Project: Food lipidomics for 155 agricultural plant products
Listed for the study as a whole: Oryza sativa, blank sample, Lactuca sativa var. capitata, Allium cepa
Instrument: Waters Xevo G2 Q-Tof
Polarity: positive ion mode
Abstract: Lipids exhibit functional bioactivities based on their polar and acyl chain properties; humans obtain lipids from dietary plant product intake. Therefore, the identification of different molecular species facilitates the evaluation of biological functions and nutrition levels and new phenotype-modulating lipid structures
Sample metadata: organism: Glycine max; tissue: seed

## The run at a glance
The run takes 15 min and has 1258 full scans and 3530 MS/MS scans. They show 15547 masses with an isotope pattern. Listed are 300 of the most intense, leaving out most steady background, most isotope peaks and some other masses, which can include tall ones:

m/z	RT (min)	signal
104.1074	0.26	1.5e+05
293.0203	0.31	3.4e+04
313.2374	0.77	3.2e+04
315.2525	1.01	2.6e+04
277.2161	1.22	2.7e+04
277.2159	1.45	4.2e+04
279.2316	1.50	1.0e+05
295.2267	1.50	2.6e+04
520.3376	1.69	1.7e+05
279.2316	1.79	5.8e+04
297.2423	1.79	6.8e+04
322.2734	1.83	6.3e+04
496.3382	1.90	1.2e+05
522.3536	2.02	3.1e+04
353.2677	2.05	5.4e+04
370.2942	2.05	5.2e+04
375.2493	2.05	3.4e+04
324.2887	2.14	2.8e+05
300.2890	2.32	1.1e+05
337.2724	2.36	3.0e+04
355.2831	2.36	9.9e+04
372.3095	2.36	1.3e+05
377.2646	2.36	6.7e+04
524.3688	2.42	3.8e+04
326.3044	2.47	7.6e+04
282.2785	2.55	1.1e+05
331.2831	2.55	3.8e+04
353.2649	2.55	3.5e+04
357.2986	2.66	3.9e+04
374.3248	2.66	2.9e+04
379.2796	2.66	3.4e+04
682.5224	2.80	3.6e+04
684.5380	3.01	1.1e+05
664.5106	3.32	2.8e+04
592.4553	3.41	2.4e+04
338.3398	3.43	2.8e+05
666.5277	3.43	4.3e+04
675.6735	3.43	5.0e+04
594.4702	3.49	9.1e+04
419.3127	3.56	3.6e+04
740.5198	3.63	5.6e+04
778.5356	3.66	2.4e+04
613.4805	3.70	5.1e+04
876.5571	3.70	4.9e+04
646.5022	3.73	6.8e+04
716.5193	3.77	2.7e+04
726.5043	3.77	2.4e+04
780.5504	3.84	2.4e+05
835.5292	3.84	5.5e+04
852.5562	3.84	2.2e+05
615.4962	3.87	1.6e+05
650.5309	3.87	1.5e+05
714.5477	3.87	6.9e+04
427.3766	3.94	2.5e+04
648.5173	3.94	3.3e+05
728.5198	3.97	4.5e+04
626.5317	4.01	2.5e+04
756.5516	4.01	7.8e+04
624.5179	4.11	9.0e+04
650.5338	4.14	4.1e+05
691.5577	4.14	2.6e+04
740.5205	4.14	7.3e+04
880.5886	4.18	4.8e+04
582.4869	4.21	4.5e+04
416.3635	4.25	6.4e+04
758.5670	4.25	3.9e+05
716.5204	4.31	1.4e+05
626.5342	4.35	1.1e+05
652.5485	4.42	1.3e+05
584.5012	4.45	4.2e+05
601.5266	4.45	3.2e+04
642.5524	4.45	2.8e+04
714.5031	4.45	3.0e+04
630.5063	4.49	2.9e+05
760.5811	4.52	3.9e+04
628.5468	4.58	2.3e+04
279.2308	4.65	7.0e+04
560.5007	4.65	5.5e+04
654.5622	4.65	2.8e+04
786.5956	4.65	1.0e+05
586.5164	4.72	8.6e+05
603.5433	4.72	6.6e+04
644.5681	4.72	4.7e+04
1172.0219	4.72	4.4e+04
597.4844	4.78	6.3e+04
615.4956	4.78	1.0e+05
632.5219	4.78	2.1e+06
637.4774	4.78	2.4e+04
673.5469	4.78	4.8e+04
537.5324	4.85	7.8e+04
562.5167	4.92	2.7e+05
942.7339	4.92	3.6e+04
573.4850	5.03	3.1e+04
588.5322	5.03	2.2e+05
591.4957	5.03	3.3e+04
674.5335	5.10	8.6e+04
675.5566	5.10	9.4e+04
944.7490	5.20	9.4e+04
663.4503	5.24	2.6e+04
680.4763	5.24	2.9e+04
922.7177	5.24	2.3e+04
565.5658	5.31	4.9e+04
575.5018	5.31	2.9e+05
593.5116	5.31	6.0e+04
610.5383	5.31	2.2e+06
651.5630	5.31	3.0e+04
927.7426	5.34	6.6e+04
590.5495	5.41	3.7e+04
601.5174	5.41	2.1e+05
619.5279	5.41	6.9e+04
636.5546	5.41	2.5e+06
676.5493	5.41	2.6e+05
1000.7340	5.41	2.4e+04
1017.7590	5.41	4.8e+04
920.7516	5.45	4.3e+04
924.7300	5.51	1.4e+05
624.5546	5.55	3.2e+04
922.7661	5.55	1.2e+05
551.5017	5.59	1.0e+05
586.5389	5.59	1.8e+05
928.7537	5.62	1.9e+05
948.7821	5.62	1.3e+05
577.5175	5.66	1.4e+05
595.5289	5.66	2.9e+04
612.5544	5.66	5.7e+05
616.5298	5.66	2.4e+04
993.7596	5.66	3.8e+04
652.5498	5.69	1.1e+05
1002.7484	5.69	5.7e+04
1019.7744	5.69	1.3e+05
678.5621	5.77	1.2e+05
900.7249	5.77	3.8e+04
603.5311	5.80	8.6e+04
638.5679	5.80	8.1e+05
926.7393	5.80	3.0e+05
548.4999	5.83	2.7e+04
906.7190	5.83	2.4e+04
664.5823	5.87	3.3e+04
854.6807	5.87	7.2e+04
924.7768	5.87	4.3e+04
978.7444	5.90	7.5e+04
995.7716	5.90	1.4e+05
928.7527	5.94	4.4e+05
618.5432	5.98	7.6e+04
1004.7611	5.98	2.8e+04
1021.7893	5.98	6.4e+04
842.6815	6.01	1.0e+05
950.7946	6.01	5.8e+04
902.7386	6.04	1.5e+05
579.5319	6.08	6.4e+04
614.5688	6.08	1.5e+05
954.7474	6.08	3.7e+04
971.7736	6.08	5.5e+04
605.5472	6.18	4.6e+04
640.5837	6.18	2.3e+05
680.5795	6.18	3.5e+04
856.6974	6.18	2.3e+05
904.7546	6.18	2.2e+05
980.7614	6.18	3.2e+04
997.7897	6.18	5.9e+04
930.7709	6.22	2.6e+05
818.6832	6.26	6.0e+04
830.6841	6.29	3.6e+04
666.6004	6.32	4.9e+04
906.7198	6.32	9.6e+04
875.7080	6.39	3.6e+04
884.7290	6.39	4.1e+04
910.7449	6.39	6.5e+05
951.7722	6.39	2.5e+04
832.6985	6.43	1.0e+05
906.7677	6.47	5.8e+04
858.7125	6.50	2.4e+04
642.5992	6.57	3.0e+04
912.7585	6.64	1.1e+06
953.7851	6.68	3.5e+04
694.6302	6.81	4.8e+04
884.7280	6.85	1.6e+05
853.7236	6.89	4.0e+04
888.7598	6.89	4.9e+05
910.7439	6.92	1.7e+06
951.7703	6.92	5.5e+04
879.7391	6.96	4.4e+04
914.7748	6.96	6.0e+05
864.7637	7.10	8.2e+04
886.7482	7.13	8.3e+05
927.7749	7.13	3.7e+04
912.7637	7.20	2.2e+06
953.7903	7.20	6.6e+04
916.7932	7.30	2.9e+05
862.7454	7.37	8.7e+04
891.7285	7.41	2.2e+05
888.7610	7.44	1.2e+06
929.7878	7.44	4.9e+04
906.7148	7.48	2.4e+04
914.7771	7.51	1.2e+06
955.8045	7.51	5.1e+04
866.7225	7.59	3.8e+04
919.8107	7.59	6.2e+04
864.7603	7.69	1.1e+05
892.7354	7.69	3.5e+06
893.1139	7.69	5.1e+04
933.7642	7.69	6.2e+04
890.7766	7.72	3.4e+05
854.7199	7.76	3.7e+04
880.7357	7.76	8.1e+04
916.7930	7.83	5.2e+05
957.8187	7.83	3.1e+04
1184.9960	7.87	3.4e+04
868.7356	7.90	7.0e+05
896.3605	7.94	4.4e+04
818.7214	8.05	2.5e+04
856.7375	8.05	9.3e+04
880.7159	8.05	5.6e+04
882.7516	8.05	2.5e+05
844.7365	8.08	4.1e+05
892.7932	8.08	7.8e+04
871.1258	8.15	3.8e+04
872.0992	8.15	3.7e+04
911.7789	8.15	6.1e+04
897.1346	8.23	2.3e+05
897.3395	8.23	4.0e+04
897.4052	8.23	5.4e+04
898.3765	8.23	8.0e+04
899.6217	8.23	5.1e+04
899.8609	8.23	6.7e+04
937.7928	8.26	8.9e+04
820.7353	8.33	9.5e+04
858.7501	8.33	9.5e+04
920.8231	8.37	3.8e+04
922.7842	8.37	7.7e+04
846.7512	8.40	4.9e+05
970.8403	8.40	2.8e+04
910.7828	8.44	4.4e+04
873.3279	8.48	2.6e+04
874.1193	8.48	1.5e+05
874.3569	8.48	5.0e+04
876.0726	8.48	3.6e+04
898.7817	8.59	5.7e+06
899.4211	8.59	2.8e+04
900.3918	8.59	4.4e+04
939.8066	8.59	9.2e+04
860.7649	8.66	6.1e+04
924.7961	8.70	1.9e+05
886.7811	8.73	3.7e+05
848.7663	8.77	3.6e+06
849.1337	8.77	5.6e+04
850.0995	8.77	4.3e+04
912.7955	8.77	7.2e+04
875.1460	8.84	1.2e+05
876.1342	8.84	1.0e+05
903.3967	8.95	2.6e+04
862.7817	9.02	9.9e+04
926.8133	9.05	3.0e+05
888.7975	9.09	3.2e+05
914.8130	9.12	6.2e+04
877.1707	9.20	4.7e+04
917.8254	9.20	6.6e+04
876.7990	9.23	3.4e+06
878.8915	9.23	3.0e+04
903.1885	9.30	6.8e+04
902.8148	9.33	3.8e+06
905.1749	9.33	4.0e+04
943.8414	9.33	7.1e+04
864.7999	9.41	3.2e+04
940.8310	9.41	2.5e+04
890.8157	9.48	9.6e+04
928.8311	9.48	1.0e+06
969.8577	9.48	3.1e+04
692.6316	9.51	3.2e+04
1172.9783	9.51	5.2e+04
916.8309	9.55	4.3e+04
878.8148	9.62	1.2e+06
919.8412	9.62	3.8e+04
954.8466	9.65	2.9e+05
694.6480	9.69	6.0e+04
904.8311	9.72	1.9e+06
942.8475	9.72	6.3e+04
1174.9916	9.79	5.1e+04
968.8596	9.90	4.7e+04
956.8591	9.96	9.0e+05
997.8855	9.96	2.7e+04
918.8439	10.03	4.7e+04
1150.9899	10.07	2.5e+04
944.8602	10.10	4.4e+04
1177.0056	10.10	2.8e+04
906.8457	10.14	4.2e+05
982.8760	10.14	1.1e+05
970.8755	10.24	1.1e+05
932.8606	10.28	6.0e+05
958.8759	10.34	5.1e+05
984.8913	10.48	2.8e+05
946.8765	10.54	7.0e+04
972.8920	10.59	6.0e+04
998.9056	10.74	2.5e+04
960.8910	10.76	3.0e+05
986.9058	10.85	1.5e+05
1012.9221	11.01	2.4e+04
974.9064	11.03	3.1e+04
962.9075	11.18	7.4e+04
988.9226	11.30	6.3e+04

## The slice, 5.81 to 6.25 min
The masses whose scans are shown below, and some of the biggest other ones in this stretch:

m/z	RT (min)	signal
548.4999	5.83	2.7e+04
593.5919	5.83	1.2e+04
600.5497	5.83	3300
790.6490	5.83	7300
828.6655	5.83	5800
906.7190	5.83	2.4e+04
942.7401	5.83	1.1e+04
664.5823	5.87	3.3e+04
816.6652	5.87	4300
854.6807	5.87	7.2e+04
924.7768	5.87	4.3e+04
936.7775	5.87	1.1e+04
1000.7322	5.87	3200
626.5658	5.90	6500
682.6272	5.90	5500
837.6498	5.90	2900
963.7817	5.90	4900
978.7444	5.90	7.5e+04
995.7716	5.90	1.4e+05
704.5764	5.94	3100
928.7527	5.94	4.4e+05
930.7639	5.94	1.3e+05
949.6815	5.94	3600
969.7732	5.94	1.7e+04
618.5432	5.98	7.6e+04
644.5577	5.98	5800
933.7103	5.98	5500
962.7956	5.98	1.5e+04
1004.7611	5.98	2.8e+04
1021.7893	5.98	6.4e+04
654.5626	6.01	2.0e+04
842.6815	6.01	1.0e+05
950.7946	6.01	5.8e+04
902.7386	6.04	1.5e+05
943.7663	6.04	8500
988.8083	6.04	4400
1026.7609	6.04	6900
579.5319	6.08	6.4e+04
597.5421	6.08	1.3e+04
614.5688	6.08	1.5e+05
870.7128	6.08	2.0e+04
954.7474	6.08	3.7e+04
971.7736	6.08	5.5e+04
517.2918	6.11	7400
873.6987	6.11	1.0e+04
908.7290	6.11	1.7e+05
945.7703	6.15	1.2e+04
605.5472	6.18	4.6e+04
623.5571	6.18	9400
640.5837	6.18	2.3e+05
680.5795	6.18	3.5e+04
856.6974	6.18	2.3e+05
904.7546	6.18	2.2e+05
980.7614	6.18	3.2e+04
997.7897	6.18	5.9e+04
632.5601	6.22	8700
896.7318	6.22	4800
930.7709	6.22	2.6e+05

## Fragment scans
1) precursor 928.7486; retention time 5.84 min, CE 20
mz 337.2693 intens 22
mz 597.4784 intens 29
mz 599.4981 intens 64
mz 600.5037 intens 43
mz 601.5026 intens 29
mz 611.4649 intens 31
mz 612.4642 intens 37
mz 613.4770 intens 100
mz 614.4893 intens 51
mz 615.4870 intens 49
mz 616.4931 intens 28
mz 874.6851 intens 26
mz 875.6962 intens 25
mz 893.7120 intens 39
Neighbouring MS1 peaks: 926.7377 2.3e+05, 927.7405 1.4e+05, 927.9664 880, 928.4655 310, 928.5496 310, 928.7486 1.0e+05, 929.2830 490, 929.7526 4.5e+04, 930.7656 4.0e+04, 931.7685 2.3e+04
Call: Composition C57H100NO8+; not identified further. What was isolated is the M+2 isotope of that ion.

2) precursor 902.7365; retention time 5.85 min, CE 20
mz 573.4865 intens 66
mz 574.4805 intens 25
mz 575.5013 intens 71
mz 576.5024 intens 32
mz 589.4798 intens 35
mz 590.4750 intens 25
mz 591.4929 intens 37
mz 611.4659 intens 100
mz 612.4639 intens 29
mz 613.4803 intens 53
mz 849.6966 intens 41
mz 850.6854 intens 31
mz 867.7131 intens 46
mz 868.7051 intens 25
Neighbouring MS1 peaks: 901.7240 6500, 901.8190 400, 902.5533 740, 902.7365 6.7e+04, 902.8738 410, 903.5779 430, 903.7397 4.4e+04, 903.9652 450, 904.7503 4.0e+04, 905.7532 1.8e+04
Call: Composition C55H100NO8+; not identified further. This scan alone may not settle the call.
Fragment ions:
  573.4865 C37H65O4+
  575.5013 C37H67O4+
  589.4798 C37H65O5+
  613.4803 C39H65O5+
  849.6966 C55H93O6+ loss of 2 H2O + NH3
  868.7051 C54H94NO7+

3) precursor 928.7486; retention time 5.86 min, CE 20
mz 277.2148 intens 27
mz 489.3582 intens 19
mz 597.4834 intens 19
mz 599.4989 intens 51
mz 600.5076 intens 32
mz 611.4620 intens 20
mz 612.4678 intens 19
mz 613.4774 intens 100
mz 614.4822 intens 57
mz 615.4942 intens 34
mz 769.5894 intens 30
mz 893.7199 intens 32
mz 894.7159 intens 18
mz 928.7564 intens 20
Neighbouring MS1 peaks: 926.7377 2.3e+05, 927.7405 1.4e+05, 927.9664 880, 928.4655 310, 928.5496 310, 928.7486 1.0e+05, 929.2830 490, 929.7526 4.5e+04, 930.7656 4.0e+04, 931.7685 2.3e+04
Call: Composition C57H100NO8+; not identified further. What was isolated is the M+2 isotope of that ion.

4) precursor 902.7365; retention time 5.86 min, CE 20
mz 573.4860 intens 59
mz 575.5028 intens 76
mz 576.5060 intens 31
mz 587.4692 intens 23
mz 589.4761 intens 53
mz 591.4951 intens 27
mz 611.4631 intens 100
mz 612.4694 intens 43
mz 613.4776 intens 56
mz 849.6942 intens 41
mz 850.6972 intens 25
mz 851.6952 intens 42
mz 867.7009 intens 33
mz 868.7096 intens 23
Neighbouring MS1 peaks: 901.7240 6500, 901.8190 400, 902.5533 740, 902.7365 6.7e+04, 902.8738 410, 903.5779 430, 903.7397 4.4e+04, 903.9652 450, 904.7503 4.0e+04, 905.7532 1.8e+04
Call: Composition C55H100NO8+; not identified further. Likely class: Glycerolipids. This scan alone may not settle the call.
Fragment ions:
  573.4860 C37H65O4+
  575.5028 C37H67O4+
  587.4692 C37H63O5+
  591.4951 C37H67O5+
  849.6942 C55H93O6+ loss of 2 H2O + NH3
  850.6972 C54H92NO6+
  851.6952 C54H93NO6+•

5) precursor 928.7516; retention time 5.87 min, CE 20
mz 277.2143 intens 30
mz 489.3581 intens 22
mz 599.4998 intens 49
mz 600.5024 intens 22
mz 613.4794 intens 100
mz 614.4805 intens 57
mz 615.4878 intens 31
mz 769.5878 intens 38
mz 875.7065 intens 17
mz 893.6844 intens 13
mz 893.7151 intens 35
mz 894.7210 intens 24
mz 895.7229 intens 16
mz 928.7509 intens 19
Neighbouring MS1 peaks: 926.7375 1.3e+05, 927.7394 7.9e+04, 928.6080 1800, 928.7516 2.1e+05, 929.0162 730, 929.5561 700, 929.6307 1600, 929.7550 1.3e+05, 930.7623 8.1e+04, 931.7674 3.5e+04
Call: Tentative composition C57H100NO8+. What was isolated is the M+2 isotope of that ion.

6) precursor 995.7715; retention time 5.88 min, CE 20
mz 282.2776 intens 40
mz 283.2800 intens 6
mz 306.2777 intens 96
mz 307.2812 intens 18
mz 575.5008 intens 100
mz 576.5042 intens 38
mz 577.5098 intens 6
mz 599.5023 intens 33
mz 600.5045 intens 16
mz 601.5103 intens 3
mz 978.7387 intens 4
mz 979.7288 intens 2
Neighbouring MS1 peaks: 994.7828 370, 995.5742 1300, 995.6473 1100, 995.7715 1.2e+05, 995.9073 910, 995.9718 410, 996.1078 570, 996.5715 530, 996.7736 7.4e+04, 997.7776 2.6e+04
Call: Likely formula C57H104NO9P ([M+NH4]+, ion C57H108N2O9P+).
Fragment ions:
  282.2776 C18H36NO+
  306.2777 C20H36NO+

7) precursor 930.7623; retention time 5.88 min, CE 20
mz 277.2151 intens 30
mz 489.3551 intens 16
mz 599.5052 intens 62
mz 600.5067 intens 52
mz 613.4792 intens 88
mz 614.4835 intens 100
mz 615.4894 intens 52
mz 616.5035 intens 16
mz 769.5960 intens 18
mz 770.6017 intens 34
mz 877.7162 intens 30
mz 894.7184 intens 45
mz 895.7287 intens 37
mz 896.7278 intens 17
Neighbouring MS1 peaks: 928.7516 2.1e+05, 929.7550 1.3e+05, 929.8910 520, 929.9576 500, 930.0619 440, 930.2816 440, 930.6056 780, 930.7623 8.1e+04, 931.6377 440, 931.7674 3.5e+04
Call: Composition C57H102NO8+; not identified further. What was isolated is the M+2 isotope of that ion.

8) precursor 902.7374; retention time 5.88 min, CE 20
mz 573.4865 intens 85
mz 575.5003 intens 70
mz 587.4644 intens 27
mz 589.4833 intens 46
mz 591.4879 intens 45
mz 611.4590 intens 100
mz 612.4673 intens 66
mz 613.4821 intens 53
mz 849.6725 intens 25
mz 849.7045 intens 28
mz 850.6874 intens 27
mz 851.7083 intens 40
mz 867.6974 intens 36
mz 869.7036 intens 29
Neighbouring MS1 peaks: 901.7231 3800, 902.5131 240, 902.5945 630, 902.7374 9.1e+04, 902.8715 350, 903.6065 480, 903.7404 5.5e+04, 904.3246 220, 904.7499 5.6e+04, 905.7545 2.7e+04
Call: Tentative composition C55H100NO8+.
Fragment ions:
  573.4865 C37H65O4+
  575.5003 C37H67O4+
  587.4644 C37H63O5+
  589.4833 C37H65O5+
  591.4879 C36H65NO5+•
  613.4821 C39H65O5+
  849.7045 C51H95NO8+•
  850.6874 C54H92NO6+

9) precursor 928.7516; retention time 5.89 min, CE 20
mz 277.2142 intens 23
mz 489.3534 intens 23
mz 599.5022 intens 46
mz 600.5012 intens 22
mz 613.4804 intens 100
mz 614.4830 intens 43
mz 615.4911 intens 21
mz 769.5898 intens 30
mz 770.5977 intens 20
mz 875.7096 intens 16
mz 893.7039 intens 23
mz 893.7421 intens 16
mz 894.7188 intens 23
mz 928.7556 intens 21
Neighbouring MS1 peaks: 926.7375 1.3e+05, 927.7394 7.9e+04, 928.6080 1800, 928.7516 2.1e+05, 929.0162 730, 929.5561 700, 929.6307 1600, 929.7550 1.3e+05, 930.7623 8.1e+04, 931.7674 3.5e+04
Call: Composition C57H102NO8+; not identified further. This scan alone may not settle the call.
Fragment ions:
  489.3534 C37H45+
  599.5022 C39H67O4+
  600.5012 C38H66NO4+
  613.4804 C39H65O5+
  769.5898 C47H79NO7+•
  770.5977 C47H80NO7+
  875.7096 C57H95O6+ loss of 2 H2O + NH3
  893.7421 C57H99NO6+•
  894.7188 C56H96NO7+
  928.7556 C57H102NO8+ (precursor)

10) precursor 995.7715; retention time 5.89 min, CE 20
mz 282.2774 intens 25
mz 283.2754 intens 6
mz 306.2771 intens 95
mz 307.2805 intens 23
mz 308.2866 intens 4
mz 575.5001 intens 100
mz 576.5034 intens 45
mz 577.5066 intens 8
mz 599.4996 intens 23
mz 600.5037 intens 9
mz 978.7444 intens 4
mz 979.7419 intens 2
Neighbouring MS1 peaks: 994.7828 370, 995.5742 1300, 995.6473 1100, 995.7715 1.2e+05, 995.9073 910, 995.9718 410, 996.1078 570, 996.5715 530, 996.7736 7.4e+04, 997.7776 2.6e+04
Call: Likely formula C57H104NO9P ([M+NH4]+, ion C57H108N2O9P+).
Fragment ions:
  283.2754 C17H35N2O+
  599.4996 C34H67N2O6+

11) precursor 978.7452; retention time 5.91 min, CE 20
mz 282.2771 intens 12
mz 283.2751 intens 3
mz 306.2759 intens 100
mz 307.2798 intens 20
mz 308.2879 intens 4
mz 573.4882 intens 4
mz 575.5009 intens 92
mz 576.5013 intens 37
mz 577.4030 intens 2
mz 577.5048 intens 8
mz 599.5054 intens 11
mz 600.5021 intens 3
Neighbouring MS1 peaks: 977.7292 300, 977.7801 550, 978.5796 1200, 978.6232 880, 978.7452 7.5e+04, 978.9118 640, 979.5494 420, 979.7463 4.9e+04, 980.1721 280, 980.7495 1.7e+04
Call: Appears at about the same time as scan 6, and together they fit one molecule, C57H104NO9P, as [M+NH4]+ there and [M+H]+ here. So this ion is probably C57H105NO9P+.
Ranked candidates for C57H104NO9P [M+H]+:
  CCCCCC=CCC=CCCCCCCCC(=O)NCCOP(=O)(O)OCC(COC(=O)CCCCCCCCCCCCCCC)OC(=O)CCCCCCCC=CCC=CCCCCC, p=45%
  CCCCCC=CCC=CCCCCCCCC(=O)NCCOP(=O)(O)OCC(COC(=O)CCCCCCCC=CCC=CCCCCC)OC(=O)CCCCCCCCCCCCCCC, p=25%
  something else, p=30%
Fragment ions:
  573.4882 C37H65O4+
  575.5009 C37H67O4+
  599.5054 C39H67O4+

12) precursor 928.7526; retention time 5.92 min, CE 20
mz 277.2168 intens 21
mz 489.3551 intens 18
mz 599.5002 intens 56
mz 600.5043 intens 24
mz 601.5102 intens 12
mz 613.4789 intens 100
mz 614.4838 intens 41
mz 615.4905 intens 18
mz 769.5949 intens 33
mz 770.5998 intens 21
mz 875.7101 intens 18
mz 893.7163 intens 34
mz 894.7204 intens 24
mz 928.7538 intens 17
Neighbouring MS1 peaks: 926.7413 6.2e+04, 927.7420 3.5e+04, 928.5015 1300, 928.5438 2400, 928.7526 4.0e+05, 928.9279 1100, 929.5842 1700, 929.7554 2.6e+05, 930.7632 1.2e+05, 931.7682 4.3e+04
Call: Composition C57H102NO8+; not identified further.
Fragment ions:
  277.2168 C18H29O2+
  489.3551 C30H49O5+
  599.5002 C39H67O4+
  601.5102 C38H67NO4+•
  613.4789 C39H65O5+
  769.5949 C48H81O7+
  875.7101 C57H95O6+ loss of 2 H2O + NH3
  894.7204 C56H96NO7+
  928.7538 C57H102NO8+ (precursor)

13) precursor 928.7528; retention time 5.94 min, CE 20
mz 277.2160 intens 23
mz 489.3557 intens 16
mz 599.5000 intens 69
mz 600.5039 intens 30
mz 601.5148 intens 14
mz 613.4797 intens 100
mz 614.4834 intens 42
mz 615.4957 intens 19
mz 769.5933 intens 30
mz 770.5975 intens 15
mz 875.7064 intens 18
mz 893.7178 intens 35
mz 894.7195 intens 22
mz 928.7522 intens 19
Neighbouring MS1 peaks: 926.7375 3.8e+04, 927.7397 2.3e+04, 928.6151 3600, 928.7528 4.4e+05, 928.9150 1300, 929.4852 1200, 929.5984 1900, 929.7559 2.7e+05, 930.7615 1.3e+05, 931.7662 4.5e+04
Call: Composition C57H102NO8+; not identified further.
Fragment ions:
  277.2160 C18H29O2+
  489.3557 C30H49O5+
  599.5000 C39H67O4+
  613.4797 C39H65O5+
  615.4957 C39H67O5+
  769.5933 C48H81O7+
  770.5975 C47H80NO7+
  893.7178 C57H97O7+ loss of H2O + NH3
  894.7195 C56H96NO7+
  928.7522 C57H102NO8+ (precursor)

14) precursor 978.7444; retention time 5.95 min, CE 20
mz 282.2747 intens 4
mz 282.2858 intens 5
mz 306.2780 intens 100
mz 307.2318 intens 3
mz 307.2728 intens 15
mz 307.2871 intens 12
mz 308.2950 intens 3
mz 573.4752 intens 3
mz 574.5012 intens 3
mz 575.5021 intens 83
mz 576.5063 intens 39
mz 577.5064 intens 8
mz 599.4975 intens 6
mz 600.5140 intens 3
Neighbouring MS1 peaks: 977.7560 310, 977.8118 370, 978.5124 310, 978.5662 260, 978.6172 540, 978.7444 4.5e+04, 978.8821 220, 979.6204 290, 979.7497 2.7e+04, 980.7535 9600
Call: Comes out with scan 6, and the two masses fit one molecule, C57H104NO9P, as [M+NH4]+ there and [M+H]+ here. So this ion is probably C57H105NO9P+.
Ranked candidates for C57H104NO9P [M+H]+:
  CCCCCC=CCC=CCCCCCCCC(=O)NCCOP(=O)(O)OCC(COC(=O)CCCCCCCCCCCCCCC)OC(=O)CCCCCCCC=CCC=CCCCCC, p=45%
  CCCCCC=CCC=CCCCCCCCC(=O)NCCOP(=O)(O)OCC(COC(=O)CCCCCCCC=CCC=CCCCCC)OC(=O)CCCCCCCCCCCCCCC, p=25%
  something else, p=30%
Fragment ions:
  306.2780 C20H36NO+
  575.5021 C37H67O4+

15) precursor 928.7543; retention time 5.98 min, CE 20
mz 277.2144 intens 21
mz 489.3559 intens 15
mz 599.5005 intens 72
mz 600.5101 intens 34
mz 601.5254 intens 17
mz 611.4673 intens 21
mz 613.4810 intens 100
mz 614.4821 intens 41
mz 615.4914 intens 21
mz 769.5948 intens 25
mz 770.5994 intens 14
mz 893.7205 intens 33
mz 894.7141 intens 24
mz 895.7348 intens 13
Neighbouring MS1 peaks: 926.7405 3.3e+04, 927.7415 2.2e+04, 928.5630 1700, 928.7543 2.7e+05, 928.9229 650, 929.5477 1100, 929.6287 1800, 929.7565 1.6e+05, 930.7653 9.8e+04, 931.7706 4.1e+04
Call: Composition C57H102NO8+; not identified further.
Fragment ions:
  489.3559 C30H49O5+
  599.5005 C39H67O4+
  600.5101 C39H68O4+•
  611.4673 C39H63O5+
  613.4810 C39H65O5+
  769.5948 C48H81O7+
  893.7205 C57H97O7+ loss of H2O + NH3
  894.7141 C56H96NO7+

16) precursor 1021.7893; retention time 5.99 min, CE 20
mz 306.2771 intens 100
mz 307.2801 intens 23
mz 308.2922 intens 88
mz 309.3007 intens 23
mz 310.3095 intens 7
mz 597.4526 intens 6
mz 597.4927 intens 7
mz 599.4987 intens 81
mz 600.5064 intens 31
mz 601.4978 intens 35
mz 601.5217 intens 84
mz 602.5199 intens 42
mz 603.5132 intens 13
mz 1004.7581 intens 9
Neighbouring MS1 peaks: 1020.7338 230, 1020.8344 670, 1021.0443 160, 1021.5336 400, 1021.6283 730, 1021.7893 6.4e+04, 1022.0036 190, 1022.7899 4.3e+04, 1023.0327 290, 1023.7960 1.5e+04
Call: Likely formula C59H106NO9P ([M+NH4]+, ion C59H110N2O9P+).
Ranked candidates for C59H106NO9P [M+NH4]+:
  CCCCCC=CCC=CCCCCCCCC(=O)NCCOP(=O)(O)OCC(COC(=O)CCCCCCCC=CCCCCCCCC)OC(=O)CCCCCCCC=CCC=CCCCCC, p=18%
  something else, p=82%
Fragment ions:
  310.3095 C20H40NO+
  601.4978 C35H70O5P+

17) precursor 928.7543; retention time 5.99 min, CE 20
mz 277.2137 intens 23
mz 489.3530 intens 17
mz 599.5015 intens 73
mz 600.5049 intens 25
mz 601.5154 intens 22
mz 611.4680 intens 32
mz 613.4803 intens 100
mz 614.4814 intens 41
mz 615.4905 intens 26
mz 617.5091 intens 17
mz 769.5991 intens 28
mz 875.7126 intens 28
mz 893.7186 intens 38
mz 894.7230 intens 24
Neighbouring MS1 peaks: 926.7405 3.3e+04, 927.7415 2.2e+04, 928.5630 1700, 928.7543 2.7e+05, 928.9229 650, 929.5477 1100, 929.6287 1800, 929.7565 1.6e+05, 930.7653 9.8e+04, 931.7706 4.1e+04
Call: Composition C57H102NO8+; not identified further.
Fragment ions:
  489.3530 C37H45+
  599.5015 C39H67O4+
  601.5154 C39H69O4+
  611.4680 C39H63O5+
  613.4803 C39H65O5+
  769.5991 C48H81O7+
  875.7126 C57H95O6+ loss of 2 H2O + NH3
  893.7186 C57H97O7+ loss of H2O + NH3
  894.7230 C56H96NO7+

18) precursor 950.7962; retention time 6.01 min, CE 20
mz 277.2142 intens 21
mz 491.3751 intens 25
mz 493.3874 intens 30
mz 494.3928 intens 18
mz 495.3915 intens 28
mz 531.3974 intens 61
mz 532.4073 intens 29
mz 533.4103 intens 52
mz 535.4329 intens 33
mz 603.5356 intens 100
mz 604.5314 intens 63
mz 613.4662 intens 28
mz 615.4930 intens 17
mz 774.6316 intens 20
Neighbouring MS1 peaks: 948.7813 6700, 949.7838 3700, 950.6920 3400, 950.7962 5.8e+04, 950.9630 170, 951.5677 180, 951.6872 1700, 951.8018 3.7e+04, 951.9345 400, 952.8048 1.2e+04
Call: Tentative composition C57H108NO9+.
Fragment ions:
  491.3751 C30H51O5+
  493.3874 C30H53O5+
  494.3928 C37H50+•
  533.4103 C32H55NO5+•
  535.4329 C33H59O5+
  603.5356 C39H71O4+
  604.5314 C38H70NO4+
  613.4662 C35H65O8+

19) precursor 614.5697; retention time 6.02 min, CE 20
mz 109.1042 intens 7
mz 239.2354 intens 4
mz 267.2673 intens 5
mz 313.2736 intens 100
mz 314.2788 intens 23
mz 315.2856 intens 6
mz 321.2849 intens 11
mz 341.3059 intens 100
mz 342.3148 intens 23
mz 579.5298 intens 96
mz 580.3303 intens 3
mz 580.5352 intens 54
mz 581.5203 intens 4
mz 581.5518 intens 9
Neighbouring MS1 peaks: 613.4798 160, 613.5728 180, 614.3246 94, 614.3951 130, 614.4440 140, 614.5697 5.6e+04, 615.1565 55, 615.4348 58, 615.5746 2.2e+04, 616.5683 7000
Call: DG 16:0_18:0, C37H72O5, [M+NH4]+; diacylglycerol by its class-specific fragments.
Fragment ions:
  267.2673 C18H35O+
  313.2736 C19H37O3+
  341.3059 C21H41O3+

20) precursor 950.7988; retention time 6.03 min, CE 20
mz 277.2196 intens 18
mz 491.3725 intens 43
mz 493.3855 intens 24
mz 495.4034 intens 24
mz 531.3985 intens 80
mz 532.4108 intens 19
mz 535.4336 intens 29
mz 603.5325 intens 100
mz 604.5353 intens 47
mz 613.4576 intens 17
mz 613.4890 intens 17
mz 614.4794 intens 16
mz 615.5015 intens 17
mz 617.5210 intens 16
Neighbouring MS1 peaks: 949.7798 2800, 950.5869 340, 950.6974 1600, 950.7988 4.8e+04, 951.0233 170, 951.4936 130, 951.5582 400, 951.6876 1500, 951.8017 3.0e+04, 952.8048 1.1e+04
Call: Formula C57H104O9 ([M+NH4]+), rings plus double bonds: 6. No structure assigned.
Fragment ions:
  491.3725 C30H51O5+
  493.3855 C37H49+
  495.4034 C30H55O5+
  532.4108 C33H56O5+•
  535.4336 C33H59O5+
  603.5325 C39H71O4+
  613.4576 C34H63NO8+•

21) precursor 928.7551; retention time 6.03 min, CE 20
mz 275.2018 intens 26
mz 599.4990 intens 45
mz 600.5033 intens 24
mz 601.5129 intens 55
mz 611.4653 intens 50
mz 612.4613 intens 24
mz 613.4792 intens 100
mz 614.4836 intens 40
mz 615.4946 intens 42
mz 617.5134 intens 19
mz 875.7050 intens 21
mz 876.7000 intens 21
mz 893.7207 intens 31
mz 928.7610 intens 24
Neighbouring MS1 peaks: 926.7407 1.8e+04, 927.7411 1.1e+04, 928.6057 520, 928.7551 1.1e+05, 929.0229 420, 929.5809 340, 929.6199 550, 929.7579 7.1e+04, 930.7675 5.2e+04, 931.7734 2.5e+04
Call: Composition C57H102NO8+; not identified further. Likely class: Glycerolipids.
Fragment ions:
  275.2018 C18H27O2+
  611.4653 C39H63O5+
  612.4613 C38H62NO5+
  613.4792 C39H65O5+
  615.4946 C39H67O5+
  617.5134 C39H69O5+
  893.7207 C57H97O7+ loss of H2O + NH3
  928.7610 C57H102NO8+ (precursor)

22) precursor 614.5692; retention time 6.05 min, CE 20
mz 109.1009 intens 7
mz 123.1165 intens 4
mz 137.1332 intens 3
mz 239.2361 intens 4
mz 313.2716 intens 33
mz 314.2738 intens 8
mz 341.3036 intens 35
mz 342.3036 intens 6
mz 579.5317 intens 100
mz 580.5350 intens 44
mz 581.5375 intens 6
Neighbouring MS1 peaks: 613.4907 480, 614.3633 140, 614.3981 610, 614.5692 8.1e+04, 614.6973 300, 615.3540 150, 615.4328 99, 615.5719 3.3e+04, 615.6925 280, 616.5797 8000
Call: Fragments are those of a diacylglycerol. Mass fits DG 16:0_18:0, C37H72O5, as [M+NH4]+.
Fragment ions:
  109.1009 C8H13+
  341.3036 C21H41O3+
  579.5317 C37H71O4+ loss of H2O + NH3

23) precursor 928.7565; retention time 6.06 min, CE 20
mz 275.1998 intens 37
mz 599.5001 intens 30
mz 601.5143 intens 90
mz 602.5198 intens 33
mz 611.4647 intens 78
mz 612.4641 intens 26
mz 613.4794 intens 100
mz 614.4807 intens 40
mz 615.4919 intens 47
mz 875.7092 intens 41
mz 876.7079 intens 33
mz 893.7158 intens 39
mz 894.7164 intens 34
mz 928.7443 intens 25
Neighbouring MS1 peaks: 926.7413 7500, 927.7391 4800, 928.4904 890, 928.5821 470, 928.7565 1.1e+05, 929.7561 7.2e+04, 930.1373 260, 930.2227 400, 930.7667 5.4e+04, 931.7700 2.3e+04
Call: Composition C57H102NO8+; not identified further.
Fragment ions:
  275.1998 C18H27O2+
  599.5001 C39H67O4+
  611.4647 C39H63O5+
  612.4641 C38H62NO5+
  613.4794 C39H65O5+
  875.7092 C57H95O6+ loss of 2 H2O + NH3
  876.7079 C56H94NO6+
  894.7164 C56H96NO7+

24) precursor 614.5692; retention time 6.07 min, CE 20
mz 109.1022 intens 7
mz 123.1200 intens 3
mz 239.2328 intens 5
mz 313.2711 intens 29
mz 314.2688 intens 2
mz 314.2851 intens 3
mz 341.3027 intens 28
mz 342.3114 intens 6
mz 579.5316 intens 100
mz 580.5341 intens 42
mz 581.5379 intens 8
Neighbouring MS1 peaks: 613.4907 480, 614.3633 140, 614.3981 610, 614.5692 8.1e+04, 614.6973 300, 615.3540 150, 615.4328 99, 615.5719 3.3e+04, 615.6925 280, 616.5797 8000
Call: diacylglycerol; DG 16:0_18:0; C37H72O5; [M+NH4]+.
Fragment ions:
  109.1022 C8H13+
  579.5316 C37H71O4+ loss of H2O + NH3

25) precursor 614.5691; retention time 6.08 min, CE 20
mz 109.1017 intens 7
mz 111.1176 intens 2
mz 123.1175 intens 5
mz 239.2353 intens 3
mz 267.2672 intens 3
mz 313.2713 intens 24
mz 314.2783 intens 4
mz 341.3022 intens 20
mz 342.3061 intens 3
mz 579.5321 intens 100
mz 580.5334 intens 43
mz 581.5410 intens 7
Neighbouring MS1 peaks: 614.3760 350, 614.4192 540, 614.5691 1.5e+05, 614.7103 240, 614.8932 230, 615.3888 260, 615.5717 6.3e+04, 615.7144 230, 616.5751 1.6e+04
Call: Composition C37H76NO5+; not identified further.
Fragment ions:
  109.1017 C8H13+
  579.5321 C37H71O4+ loss of H2O + NH3

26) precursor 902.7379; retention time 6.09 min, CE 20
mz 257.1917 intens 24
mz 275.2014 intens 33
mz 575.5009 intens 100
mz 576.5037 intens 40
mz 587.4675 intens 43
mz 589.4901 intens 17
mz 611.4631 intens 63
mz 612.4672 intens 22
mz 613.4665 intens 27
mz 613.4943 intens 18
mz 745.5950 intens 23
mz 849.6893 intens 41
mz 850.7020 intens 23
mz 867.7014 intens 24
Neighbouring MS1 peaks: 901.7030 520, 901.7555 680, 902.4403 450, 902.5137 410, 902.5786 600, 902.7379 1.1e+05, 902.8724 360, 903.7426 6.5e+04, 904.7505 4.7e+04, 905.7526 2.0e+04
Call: Composition C55H100NO8+; not identified further.
Fragment ions:
  275.2014 C18H27O2+
  575.5009 C37H67O4+
  587.4675 C37H63O5+
  613.4665 C35H65O8+
  745.5950 C46H81O7+
  850.7020 C55H94O6+•

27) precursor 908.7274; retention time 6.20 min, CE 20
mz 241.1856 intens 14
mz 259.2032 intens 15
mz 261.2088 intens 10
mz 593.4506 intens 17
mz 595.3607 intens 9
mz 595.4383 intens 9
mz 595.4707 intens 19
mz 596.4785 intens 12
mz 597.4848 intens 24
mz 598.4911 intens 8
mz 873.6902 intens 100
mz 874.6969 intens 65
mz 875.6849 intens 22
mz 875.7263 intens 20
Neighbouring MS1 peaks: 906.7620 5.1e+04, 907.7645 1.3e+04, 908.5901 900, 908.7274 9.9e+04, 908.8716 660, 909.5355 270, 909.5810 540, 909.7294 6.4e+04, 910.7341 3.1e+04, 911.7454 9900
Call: Composition C57H98NO7+; not identified further. This scan alone may not settle the call.

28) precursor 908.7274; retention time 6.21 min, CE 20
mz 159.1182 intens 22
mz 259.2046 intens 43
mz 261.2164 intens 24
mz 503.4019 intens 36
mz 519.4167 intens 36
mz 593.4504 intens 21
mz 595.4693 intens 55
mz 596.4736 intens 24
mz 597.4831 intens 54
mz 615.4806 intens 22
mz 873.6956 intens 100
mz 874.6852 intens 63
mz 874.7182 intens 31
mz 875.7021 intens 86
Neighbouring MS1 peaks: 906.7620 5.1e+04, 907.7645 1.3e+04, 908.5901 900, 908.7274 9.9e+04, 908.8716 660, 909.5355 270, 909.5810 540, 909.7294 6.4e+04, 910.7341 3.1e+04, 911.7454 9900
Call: Composition C57H98NO7+; not identified further. This scan alone may not settle the call.
Fragment ions:
  259.2046 C18H27O+
  519.4167 C36H55O2+
  595.4693 C39H63O4+
  873.6956 C57H93O6+ loss of H2O + NH3
  875.7021 C56H93NO6+•

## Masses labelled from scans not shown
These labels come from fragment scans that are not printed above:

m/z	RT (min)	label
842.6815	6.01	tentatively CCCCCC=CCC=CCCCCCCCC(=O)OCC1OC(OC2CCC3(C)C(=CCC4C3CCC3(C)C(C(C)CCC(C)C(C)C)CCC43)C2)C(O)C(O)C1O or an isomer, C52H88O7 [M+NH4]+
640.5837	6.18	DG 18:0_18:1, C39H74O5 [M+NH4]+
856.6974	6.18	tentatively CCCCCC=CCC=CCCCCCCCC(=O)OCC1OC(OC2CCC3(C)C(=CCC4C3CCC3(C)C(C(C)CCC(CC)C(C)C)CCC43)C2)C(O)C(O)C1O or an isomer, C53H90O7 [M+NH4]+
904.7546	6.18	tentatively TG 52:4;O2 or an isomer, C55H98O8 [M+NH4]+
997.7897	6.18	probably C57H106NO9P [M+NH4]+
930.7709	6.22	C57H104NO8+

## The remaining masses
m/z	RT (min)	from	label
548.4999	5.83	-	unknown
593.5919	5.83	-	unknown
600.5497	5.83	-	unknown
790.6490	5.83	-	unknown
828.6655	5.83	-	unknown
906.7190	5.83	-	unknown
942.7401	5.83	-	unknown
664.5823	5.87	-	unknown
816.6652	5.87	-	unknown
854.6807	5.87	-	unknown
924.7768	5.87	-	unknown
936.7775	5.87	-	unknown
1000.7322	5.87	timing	probably [M+Na]+ of the molecule that gives 995.7716 (C57H104NO9P)
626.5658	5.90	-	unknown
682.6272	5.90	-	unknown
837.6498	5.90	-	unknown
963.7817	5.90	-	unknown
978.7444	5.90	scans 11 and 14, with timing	probably [M+H]+ of the molecule that gives 995.7716 (C57H104NO9P)
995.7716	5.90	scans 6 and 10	probably C57H104NO9P [M+NH4]+
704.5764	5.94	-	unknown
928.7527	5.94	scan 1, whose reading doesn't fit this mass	unknown
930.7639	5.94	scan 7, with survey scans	probably an isotope peak of 928.7527
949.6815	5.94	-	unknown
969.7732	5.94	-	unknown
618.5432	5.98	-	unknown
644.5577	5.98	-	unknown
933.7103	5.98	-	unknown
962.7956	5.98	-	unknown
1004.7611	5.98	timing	probably [M+H]+ of the molecule that gives 1021.7893 (C59H106NO9P)
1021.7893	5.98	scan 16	probably C59H106NO9P [M+NH4]+
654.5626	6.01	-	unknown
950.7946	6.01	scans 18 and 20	probably C57H104O9 [M+NH4]+
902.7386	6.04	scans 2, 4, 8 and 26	probably C55H100NO8+
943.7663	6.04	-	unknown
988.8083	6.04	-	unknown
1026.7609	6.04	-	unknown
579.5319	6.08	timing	probably [M+H-H2O]+ of the molecule that gives 614.5688 (DG 16:0_18:0)
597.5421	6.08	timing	probably [M+H]+ of the molecule that gives 614.5688 (DG 16:0_18:0)
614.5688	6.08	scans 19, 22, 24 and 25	DG 16:0_18:0, C37H72O5 [M+NH4]+
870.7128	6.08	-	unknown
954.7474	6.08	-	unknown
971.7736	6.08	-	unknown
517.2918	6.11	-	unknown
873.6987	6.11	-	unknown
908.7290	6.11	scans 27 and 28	probably C57H98NO7+
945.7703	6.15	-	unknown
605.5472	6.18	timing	probably [M+H-H2O]+ of the molecule that gives 640.5837 (DG 18:0_18:1)
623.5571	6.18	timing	probably [M+H]+ of the molecule that gives 640.5837 (DG 18:0_18:1)
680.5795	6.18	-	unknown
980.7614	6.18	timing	probably [M+H]+ of the molecule that gives 997.7897 (C57H106NO9P)
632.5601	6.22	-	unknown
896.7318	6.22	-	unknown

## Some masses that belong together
- At 5.90 min, 3 masses probably come from one molecule, C57H104NO9P: 995.7716 [M+NH4]+, 978.7444 [M+H]+ and 1000.7322 [M+Na]+.
- At 5.98 min, 2 masses probably come from one molecule, C59H106NO9P: 1021.7893 [M+NH4]+ and 1004.7611 [M+H]+.
- At 6.08 min, 3 masses probably come from one molecule, DG 16:0_18:0 (C37H72O5): 614.5688 [M+NH4]+, 597.5421 [M+H]+ and 579.5319 [M+H-H2O]+.
- At 6.18 min, 3 masses probably come from one molecule, DG 18:0_18:1 (C39H74O5): 640.5837 [M+NH4]+, 623.5571 [M+H]+ and 605.5472 [M+H-H2O]+.
- At 6.18 min, 2 masses probably come from one molecule, C57H106NO9P: 997.7897 [M+NH4]+ and 980.7614 [M+H]+.